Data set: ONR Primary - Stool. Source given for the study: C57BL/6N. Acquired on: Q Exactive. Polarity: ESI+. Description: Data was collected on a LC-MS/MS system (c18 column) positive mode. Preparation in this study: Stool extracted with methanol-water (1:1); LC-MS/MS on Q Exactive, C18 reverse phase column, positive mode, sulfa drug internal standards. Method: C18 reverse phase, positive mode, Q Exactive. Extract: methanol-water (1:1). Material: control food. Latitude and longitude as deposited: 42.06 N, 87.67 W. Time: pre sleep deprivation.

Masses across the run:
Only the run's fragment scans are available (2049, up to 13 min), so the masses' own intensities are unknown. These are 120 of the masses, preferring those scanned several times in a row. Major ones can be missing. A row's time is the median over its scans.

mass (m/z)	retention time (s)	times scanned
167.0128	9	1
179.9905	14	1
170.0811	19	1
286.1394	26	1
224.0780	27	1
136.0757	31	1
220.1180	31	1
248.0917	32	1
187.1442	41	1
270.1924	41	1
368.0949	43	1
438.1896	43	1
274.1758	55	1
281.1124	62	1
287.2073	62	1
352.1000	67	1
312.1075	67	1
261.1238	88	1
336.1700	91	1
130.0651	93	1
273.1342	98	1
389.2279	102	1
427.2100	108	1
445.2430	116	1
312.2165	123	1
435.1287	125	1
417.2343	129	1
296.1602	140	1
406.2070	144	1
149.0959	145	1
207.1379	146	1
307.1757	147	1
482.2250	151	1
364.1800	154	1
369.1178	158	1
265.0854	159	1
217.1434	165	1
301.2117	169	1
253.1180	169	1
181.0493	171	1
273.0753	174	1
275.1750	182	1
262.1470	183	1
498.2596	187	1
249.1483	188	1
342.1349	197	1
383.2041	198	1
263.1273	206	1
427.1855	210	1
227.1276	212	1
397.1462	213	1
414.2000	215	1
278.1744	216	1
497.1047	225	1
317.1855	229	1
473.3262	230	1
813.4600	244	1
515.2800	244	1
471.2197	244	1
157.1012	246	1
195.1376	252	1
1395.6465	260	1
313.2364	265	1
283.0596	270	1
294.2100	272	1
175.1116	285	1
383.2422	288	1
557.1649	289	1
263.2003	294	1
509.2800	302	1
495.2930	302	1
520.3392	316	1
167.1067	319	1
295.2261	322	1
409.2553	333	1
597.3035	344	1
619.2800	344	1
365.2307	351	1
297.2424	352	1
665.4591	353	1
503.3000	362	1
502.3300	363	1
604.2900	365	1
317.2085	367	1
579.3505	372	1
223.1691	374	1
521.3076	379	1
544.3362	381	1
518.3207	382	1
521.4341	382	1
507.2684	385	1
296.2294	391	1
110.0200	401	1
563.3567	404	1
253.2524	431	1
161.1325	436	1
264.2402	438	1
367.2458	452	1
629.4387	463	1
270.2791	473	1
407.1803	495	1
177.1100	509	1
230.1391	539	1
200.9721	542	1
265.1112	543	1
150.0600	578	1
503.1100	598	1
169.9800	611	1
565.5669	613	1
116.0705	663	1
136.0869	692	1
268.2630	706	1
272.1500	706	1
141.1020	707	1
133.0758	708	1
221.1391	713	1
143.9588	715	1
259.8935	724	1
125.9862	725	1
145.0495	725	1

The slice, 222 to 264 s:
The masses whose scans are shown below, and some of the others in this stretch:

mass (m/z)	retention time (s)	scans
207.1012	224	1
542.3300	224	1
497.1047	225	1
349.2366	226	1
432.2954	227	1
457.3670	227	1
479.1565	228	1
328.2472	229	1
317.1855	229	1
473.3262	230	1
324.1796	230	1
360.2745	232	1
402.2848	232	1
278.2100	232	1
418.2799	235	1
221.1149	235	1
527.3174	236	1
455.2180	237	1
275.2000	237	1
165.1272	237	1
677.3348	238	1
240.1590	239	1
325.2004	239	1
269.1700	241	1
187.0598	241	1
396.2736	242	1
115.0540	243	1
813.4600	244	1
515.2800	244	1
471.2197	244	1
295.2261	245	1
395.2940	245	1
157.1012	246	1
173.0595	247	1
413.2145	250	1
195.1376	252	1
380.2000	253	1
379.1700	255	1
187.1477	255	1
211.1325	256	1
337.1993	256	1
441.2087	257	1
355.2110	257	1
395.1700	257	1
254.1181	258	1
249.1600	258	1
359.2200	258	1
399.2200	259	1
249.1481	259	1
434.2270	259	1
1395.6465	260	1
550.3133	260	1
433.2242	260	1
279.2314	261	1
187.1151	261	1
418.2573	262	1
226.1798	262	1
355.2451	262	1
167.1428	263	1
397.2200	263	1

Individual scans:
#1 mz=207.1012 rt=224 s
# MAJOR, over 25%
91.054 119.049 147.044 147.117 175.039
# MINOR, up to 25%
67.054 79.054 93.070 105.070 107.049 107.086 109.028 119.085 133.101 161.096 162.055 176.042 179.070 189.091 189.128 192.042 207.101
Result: The ion is C12H15O3+.
Fragment ions: m/z 67.054 C5H7+ loss of C7H8O3; m/z 79.054 C6H7+ loss of C6H8O3; m/z 91.054 C7H7+ loss of C5H8O3; m/z 93.070 C7H9+ loss of C5H6O3; m/z 105.070 C8H9+ loss of C4H6O3; m/z 107.049 C7H7O+ loss of C5H8O2; m/z 107.086 C8H11+ loss of C4H4O3; m/z 109.028 C6H5O2+ loss of C6H10O; m/z 119.049 C8H7O+ loss of C4H8O2; m/z 119.085 C9H11+ loss of C3H4O3; m/z 133.101 C10H13+ loss of C2H2O3; m/z 147.044 C9H7O2+ loss of C3H8O; m/z 161.096 C11H13O+ loss of CH2O2; m/z 179.070 C10H11O3+ loss of C2H4; m/z 189.091 C12H13O2+ loss of H2O; m/z 207.101 C12H15O3+ precursor

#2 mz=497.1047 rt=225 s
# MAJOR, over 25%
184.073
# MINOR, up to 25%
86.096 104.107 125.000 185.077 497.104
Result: By mass alone: 104.107 C5H14NO+, 86.096 C5H12N+. Possible markers: 104.107 (choline).

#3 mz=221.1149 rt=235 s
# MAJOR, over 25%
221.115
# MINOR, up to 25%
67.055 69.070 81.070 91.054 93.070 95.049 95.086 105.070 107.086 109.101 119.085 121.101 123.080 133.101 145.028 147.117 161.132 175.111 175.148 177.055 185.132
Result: Tentative composition C11H18NaO3+. This spectrum alone may not be enough to confirm it.
Fragment ions: m/z 67.055 C5H7+ loss of C6H11NaO3; m/z 69.070 C5H9+ loss of C6H9NaO3; m/z 81.070 C6H9+ loss of C5H9NaO3; m/z 91.054 C7H7+; m/z 93.070 C7H9+ loss of C4H9NaO3; m/z 95.049 C6H7O+ loss of C5H11NaO2; m/z 95.086 C7H11+ loss of C4H7NaO3; m/z 105.070 C8H9+; m/z 107.086 C8H11+ loss of C3H7NaO3; m/z 109.101 C8H13+ loss of C3H5NaO3; m/z 119.085 C9H11+; m/z 121.101 C9H13+ loss of C2H5NaO3; m/z 123.080 C8H11O+ loss of C3H7NaO2; m/z 133.101 C10H13+; m/z 147.117 C11H15+; m/z 221.115 C11H18NaO3+ precursor

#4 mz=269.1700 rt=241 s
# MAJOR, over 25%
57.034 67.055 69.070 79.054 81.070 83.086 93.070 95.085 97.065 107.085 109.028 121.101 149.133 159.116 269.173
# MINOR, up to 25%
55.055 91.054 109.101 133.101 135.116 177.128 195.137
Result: By mass alone: 149.133 C11H17+, 133.101 C10H13+, 97.065 C6H9O+, 95.085 C7H11+, 93.070 C7H9+, 91.054 C7H7+, 83.086 C6H11+, 81.070 C6H9+, 79.054 C6H7+, 69.070 C5H9+, 67.055 C5H7+, 57.034 C3H5O+, 55.055 C4H7+. Possible markers: 91.054 (benzyl or tropylium).

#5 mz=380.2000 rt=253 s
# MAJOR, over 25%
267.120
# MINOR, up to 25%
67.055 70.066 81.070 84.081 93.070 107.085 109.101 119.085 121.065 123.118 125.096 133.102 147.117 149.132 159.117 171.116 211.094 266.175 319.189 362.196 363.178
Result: By mass alone: 159.117 C12H15+, 149.132 C11H17+, 147.117 C11H15+, 133.102 C10H13+, 125.096 C8H13O+, 123.118 C9H15+, 121.065 C8H9O+, 119.085 C9H11+, 109.101 C8H13+, 107.085 C8H11+, 93.070 C7H9+, 84.081 C5H10N+, 81.070 C6H9+, 70.066 C4H8N+, 67.055 C5H7+. Ranked ion formulas (unconfirmed): C19H30N3O3S+, score 0.39.

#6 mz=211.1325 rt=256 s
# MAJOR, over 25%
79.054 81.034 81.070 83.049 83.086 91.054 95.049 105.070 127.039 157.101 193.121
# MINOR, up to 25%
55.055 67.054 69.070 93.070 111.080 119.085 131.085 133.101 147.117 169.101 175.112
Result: The ion is C12H19O3+.
Fragment ions: m/z 55.055 C4H7+ loss of C8H12O3; m/z 67.054 C5H7+ loss of C7H12O3; m/z 69.070 C5H9+ loss of C7H10O3; m/z 79.054 C6H7+ loss of C6H12O3; m/z 81.034 C5H5O+ loss of C7H14O2; m/z 81.070 C6H9+ loss of C6H10O3; m/z 83.049 C5H7O+ loss of C7H12O2; m/z 83.086 C6H11+ loss of C6H8O3; m/z 91.054 C7H7+ loss of C5H12O3; m/z 93.070 C7H9+ loss of C5H10O3; m/z 95.049 C6H7O+ loss of C6H12O2; m/z 105.070 C8H9+ loss of C4H10O3; m/z 111.080 C7H11O+ loss of C5H8O2; m/z 119.085 C9H11+ loss of C3H8O3; m/z 127.039 C6H7O3+ loss of C6H12; m/z 131.085 C10H11+; m/z 133.101 C10H13+ loss of C2H6O3; m/z 147.117 C11H15+ loss of CH2O2 + H2O; m/z 157.101 C12H13+ loss of 3 H2O; m/z 175.112 C12H15O+ loss of 2 H2O; m/z 193.121 C12H17O2+ loss of H2O

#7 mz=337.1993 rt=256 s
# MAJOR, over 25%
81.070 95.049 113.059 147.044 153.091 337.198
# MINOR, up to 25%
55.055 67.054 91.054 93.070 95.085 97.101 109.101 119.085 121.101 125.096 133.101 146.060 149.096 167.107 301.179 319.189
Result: Mass differences fit H2O to 319.189, 2 H2O to 301.179. By mass alone: 167.107 C10H15O2+, 149.096 C10H13O+, 133.101 C10H13+, 121.101 C9H13+, 119.085 C9H11+, 109.101 C8H13+, 97.101 C7H13+, 95.085 C7H11+, 95.049 C6H7O+, 93.070 C7H9+, 91.054 C7H7+, 81.070 C6H9+, 67.054 C5H7+, 55.055 C4H7+.

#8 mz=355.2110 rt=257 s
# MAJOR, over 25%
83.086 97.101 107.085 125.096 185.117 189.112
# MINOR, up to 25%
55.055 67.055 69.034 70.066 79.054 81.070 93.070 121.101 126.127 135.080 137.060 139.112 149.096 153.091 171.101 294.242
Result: By mass alone: 149.096 C10H13O+, 139.112 C9H15O+, 135.080 C9H11O+, 126.127 C8H16N+, 125.096 C8H13O+, 121.101 C9H13+, 107.085 C8H11+, 97.101 C7H13+, 93.070 C7H9+, 83.086 C6H11+, 81.070 C6H9+, 79.054 C6H7+, 70.066 C4H8N+, 69.034 C4H5O+, 67.055 C5H7+, 55.055 C4H7+.

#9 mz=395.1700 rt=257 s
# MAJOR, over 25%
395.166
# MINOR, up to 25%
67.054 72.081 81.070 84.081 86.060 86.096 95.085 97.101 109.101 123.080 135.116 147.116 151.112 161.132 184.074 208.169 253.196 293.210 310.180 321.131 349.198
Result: By mass alone: 161.132 C12H17+, 151.112 C10H15O+, 147.116 C11H15+, 135.116 C10H15+, 123.080 C8H11O+, 109.101 C8H13+, 97.101 C7H13+, 95.085 C7H11+, 86.096 C5H12N+, 86.060 C4H8NO+, 84.081 C5H10N+, 81.070 C6H9+, 72.081 C4H10N+, 67.054 C5H7+. Possible markers: 84.081 (lysine or pipecolate immonium).

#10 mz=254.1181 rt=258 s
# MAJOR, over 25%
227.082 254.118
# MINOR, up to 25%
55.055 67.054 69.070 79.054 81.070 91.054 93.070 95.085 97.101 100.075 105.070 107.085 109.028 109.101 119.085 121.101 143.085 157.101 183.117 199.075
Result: Ion C11H21NNaO2S+, likely [M+Na]+ of C11H21NO2S; structure open. This ion alone may not settle the call.
Fragment ions: m/z 55.055 C4H7+ loss of C7H14NNaO2S; m/z 67.054 C5H7+ loss of C6H14NNaO2S; m/z 69.070 C5H9+ loss of C6H12NNaO2S; m/z 79.054 C6H7+; m/z 81.070 C6H9+ loss of C5H12NNaO2S; m/z 91.054 C7H7+; m/z 93.070 C7H9+; m/z 95.085 C7H11+ loss of C4H10NNaO2S; m/z 97.101 C7H13+ loss of C4H8NNaO2S; m/z 100.075 C5H10NO+ loss of C6H11NaOS; m/z 105.070 C8H9+; m/z 107.085 C8H11+; m/z 109.028 C6H5O2+; m/z 109.101 C8H13+ loss of C3H8NNaO2S; m/z 119.085 C9H11+; m/z 121.101 C9H13+; m/z 254.118 C11H21NNaO2S+ precursor

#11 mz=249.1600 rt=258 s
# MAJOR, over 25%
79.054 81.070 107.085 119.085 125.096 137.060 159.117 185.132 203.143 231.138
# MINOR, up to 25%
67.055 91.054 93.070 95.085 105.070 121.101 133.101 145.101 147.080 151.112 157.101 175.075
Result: Tentative composition C17H22Na+. This ion alone may not settle the call.
Fragment ions: m/z 67.055 C5H7+ loss of C12H15Na; m/z 79.054 C6H7+ loss of C11H15Na; m/z 81.070 C6H9+ loss of C11H13Na; m/z 91.054 C7H7+ loss of C10H15Na; m/z 93.070 C7H9+ loss of C10H13Na; m/z 95.085 C7H11+ loss of C10H11Na; m/z 105.070 C8H9+ loss of C9H13Na; m/z 107.085 C8H11+ loss of C9H11Na; m/z 119.085 C9H11+ loss of C8H11Na; m/z 121.101 C9H13+ loss of C8H9Na; m/z 133.101 C10H13+ loss of C7H9Na; m/z 145.101 C11H13+ loss of C6H9Na; m/z 157.101 C12H13+ loss of C5H9Na; m/z 159.117 C12H15+ loss of C5H7Na; m/z 185.132 C14H17+ loss of C3H5Na

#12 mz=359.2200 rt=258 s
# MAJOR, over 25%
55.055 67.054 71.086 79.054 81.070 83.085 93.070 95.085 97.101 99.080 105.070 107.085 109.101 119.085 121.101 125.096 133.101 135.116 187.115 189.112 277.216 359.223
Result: Tentative composition C22H31O4+. A better scan would help confirm this.
Fragment ions: m/z 55.055 C4H7+; m/z 67.054 C5H7+; m/z 71.086 C5H11+; m/z 79.054 C6H7+; m/z 81.070 C6H9+; m/z 83.085 C6H11+; m/z 93.070 C7H9+; m/z 95.085 C7H11+; m/z 97.101 C7H13+; m/z 99.080 C6H11O+; m/z 105.070 C8H9+; m/z 107.085 C8H11+; m/z 109.101 C8H13+; m/z 119.085 C9H11+; m/z 121.101 C9H13+; m/z 125.096 C8H13O+; m/z 133.101 C10H13+; m/z 135.116 C10H15+; m/z 189.112 C9H17O4+ loss of C13H14; m/z 277.216 C18H29O2+ loss of C4H2O2; m/z 359.223 C22H31O4+ precursor

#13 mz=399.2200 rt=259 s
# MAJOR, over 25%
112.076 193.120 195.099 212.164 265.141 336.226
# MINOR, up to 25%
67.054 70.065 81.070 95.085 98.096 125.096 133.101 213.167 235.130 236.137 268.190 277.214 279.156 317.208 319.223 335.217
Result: By mass alone: 125.096 C8H13O+, 112.076 C6H10NO+, 95.085 C7H11+, 81.070 C6H9+, 70.065 C4H8N+, 67.054 C5H7+. Possible markers: 70.065 (proline immonium).

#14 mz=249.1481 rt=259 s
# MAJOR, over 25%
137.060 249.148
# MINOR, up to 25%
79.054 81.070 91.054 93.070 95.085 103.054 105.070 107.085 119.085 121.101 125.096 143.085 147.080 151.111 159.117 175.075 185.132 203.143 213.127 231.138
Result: Ion C15H21O3+, likely [M+H]+ of C15H20O3; structure open.
Fragment ions: m/z 79.054 C6H7+ loss of C9H14O3; m/z 81.070 C6H9+ loss of C9H12O3; m/z 91.054 C7H7+ loss of C8H14O3; m/z 93.070 C7H9+ loss of C8H12O3; m/z 95.085 C7H11+ loss of C8H10O3; m/z 103.054 C8H7+ loss of C7H14O3; m/z 105.070 C8H9+ loss of C7H12O3; m/z 107.085 C8H11+ loss of C7H10O3; m/z 119.085 C9H11+ loss of C6H10O3; m/z 121.101 C9H13+ loss of C6H8O3; m/z 125.096 C8H13O+ loss of C7H8O2; m/z 137.060 C8H9O2+ loss of C7H12O; m/z 143.085 C11H11+ loss of C4H10O3; m/z 147.080 C10H11O+ loss of C5H10O2; m/z 151.111 C10H15O+ loss of C5H6O2; m/z 159.117 C12H15+ loss of C3H6O3; m/z 175.075 C11H11O2+ loss of C4H10O; m/z 185.132 C14H17+ loss of CH2O2 + H2O; m/z 203.143 C14H19O+ loss of CH2O2; m/z 213.127 C15H17O+ loss of 2 H2O; m/z 231.138 C15H19O2+ loss of H2O; m/z 249.148 C15H21O3+ precursor

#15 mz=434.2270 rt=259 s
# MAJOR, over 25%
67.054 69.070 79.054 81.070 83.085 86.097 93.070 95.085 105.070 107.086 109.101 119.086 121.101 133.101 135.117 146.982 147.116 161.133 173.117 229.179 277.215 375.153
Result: Probably LPC 10:0, C18H38NO7P, as [M+Na]+.
Fragment ions: m/z 67.054 C5H7+; m/z 69.070 C5H9+; m/z 79.054 C6H7+; m/z 81.070 C6H9+; m/z 83.085 C6H11+; m/z 86.097 C5H12N+; m/z 93.070 C7H9+; m/z 95.085 C7H11+; m/z 105.070 C8H9+; m/z 107.086 C8H11+; m/z 109.101 C8H13+; m/z 119.086 C9H11+; m/z 121.101 C9H13+; m/z 133.101 C10H13+; m/z 135.117 C10H15+; m/z 146.982 C2H5NaO4P+; m/z 147.116 C11H15+; m/z 161.133 C12H17+; m/z 173.117 C9H17O3+; m/z 229.179 C13H25O3+; m/z 375.153 C15H29NaO7P+ loss of C3H9N

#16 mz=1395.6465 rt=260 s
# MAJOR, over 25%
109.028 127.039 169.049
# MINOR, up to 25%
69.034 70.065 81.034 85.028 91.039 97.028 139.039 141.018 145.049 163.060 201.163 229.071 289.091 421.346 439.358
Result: By mass alone: 139.039 C7H7O3+, 127.039 C6H7O3+, 109.028 C6H5O2+, 97.028 C5H5O2+, 85.028 C4H5O2+, 81.034 C5H5O+, 69.034 C4H5O+.

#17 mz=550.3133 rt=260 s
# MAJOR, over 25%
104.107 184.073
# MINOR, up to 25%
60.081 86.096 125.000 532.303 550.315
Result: The ion is C26H49NO9P+.
Fragment ions: m/z 60.081 C3H10N+; m/z 86.096 C5H12N+; m/z 104.107 C5H14NO+; m/z 125.000 C2H6O4P+; m/z 184.073 C5H15NO4P+; m/z 532.303 C26H47NO8P+ loss of H2O; m/z 550.315 C26H49NO9P+ precursor

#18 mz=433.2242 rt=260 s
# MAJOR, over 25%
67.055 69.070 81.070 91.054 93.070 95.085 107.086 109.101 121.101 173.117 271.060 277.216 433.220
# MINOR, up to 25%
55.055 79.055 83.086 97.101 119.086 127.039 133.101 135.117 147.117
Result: By mass alone: 173.117 C9H17O3+, 147.117 C11H15+, 135.117 C10H15+, 133.101 C10H13+, 127.039 C6H7O3+, 121.101 C9H13+, 119.086 C9H11+, 109.101 C8H13+, 107.086 C8H11+, 97.101 C7H13+, 95.085 C7H11+, 93.070 C7H9+, 91.054 C7H7+, 83.086 C6H11+, 81.070 C6H9+, 79.055 C6H7+, 69.070 C5H9+, 67.055 C5H7+, 55.055 C4H7+. Possible markers: 91.054 (benzyl or tropylium). Ranked ion formulas (unconfirmed): C24H34ClN2O3+, score 0.11.

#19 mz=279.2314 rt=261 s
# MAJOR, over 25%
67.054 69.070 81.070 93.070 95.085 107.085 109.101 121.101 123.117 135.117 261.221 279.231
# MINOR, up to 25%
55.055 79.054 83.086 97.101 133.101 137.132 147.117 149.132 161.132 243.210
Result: The ion is C18H31O2+. Likely class: Fatty Acyls.
Fragment ions: m/z 55.055 C4H7+; m/z 67.054 C5H7+; m/z 69.070 C5H9+; m/z 79.054 C6H7+; m/z 81.070 C6H9+ loss of C12H22O2; m/z 83.086 C6H11+ loss of C12H20O2; m/z 93.070 C7H9+ loss of C11H22O2; m/z 95.085 C7H11+ loss of C11H20O2; m/z 97.101 C7H13+ loss of C11H18O2; m/z 107.085 C8H11+ loss of C10H20O2; m/z 109.101 C8H13+ loss of C10H18O2; m/z 121.101 C9H13+ loss of C9H18O2; m/z 123.117 C9H15+ loss of C9H16O2; m/z 133.101 C10H13+ loss of C8H18O2; m/z 135.117 C10H15+ loss of C8H16O2; m/z 137.132 C10H17+ loss of C8H14O2; m/z 147.117 C11H15+ loss of C7H16O2; m/z 149.132 C11H17+ loss of C7H14O2; m/z 161.132 C12H17+ loss of C6H14O2; m/z 243.210 C18H27+ loss of 2 H2O; m/z 261.221 C18H29O+ loss of H2O; m/z 279.231 C18H31O2+ precursor

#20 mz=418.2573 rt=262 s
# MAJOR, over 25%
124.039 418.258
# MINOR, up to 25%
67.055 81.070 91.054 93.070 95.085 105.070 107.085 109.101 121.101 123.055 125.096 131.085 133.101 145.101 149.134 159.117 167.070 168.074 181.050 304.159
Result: Ranked ion formulas (unconfirmed): C24H36NO5+, score 0.86. The first would be C24H35NO5 as [M+H]+. If C24H36NO5+: peaks explained: 181.050 C9H9O4+, 167.070 C9H11O3+, 159.117 C12H15+, 145.101 C11H13+, 133.101 C10H13+, 131.085 C10H11+, 125.096 C8H13O+, 124.039 C6H6NO2+, 121.101 C9H13+, 109.101 C8H13+, 107.085 C8H11+, 105.070 C8H9+, 95.085 C7H11+, 93.070 C7H9+, 91.054 C7H7+, 81.070 C6H9+, 67.055 C5H7+.

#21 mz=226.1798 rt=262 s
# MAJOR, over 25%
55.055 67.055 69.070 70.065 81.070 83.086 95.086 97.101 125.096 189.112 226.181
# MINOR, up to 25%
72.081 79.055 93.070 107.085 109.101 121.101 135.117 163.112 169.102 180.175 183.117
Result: The ion is C13H24NO2+.
Fragment ions: m/z 55.055 C4H7+ loss of C9H17NO2; m/z 67.055 C5H7+ loss of C8H17NO2; m/z 69.070 C5H9+ loss of C8H15NO2; m/z 70.065 C4H8N+ loss of C9H16O2; m/z 72.081 C4H10N+ loss of C9H14O2; m/z 79.055 C6H7+ loss of C7H17NO2; m/z 81.070 C6H9+ loss of C7H15NO2; m/z 83.086 C6H11+ loss of C7H13NO2; m/z 93.070 C7H9+ loss of C6H15NO2; m/z 95.086 C7H11+ loss of C6H13NO2; m/z 97.101 C7H13+ loss of C6H11NO2; m/z 107.085 C8H11+ loss of C5H13NO2; m/z 109.101 C8H13+ loss of C5H11NO2; m/z 121.101 C9H13+ loss of C4H11NO2; m/z 125.096 C8H13O+ loss of C5H11NO; m/z 135.117 C10H15+ loss of C3H9NO2; m/z 163.112 C11H15O+; m/z 180.175 C12H22N+ loss of CH2O2; m/z 226.181 C13H24NO2+ precursor

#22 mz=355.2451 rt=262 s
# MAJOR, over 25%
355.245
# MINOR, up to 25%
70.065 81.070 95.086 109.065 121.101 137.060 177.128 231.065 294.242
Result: By mass alone: 121.101 C9H13+, 109.065 C7H9O+, 95.086 C7H11+, 81.070 C6H9+, 70.065 C4H8N+. Possible markers: 70.065 (proline immonium).

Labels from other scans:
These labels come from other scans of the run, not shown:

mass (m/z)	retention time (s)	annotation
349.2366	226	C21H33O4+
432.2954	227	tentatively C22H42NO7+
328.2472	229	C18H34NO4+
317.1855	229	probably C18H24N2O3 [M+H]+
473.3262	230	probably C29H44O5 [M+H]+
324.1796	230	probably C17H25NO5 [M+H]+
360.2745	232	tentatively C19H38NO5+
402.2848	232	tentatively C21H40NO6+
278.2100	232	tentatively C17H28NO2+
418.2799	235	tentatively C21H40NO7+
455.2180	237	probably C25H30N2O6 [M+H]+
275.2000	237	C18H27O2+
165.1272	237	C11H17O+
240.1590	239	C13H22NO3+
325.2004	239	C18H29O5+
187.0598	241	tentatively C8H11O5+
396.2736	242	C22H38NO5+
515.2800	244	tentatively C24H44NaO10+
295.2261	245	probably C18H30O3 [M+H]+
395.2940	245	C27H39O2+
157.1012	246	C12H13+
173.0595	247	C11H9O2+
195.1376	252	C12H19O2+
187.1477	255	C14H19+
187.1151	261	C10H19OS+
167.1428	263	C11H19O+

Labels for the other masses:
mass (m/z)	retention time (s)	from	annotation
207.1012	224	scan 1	C12H15O3+
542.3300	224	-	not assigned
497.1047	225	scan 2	not assigned
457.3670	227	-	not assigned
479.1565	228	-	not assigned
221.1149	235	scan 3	tentatively C11H18NaO3+
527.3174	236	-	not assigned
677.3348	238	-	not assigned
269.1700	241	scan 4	not assigned
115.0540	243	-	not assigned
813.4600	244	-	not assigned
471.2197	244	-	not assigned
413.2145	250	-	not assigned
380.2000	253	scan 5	not assigned
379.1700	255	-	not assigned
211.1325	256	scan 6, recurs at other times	C12H19O3+ (perhaps background, or a peak's tail)
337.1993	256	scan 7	not assigned
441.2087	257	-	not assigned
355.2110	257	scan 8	not assigned
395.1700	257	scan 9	not assigned
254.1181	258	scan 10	probably C11H21NO2S [M+Na]+
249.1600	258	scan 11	tentatively C17H22Na+
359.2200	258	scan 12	tentatively C22H31O4+
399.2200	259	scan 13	not assigned
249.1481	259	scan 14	probably C15H20O3 [M+H]+
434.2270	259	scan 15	likely LPC 10:0, C18H38NO7P [M+Na]+
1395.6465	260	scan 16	not assigned
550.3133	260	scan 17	C26H49NO9P+
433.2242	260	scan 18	not assigned
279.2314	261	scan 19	C18H31O2+
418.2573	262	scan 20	not assigned
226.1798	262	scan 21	C13H24NO2+
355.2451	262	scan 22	not assigned
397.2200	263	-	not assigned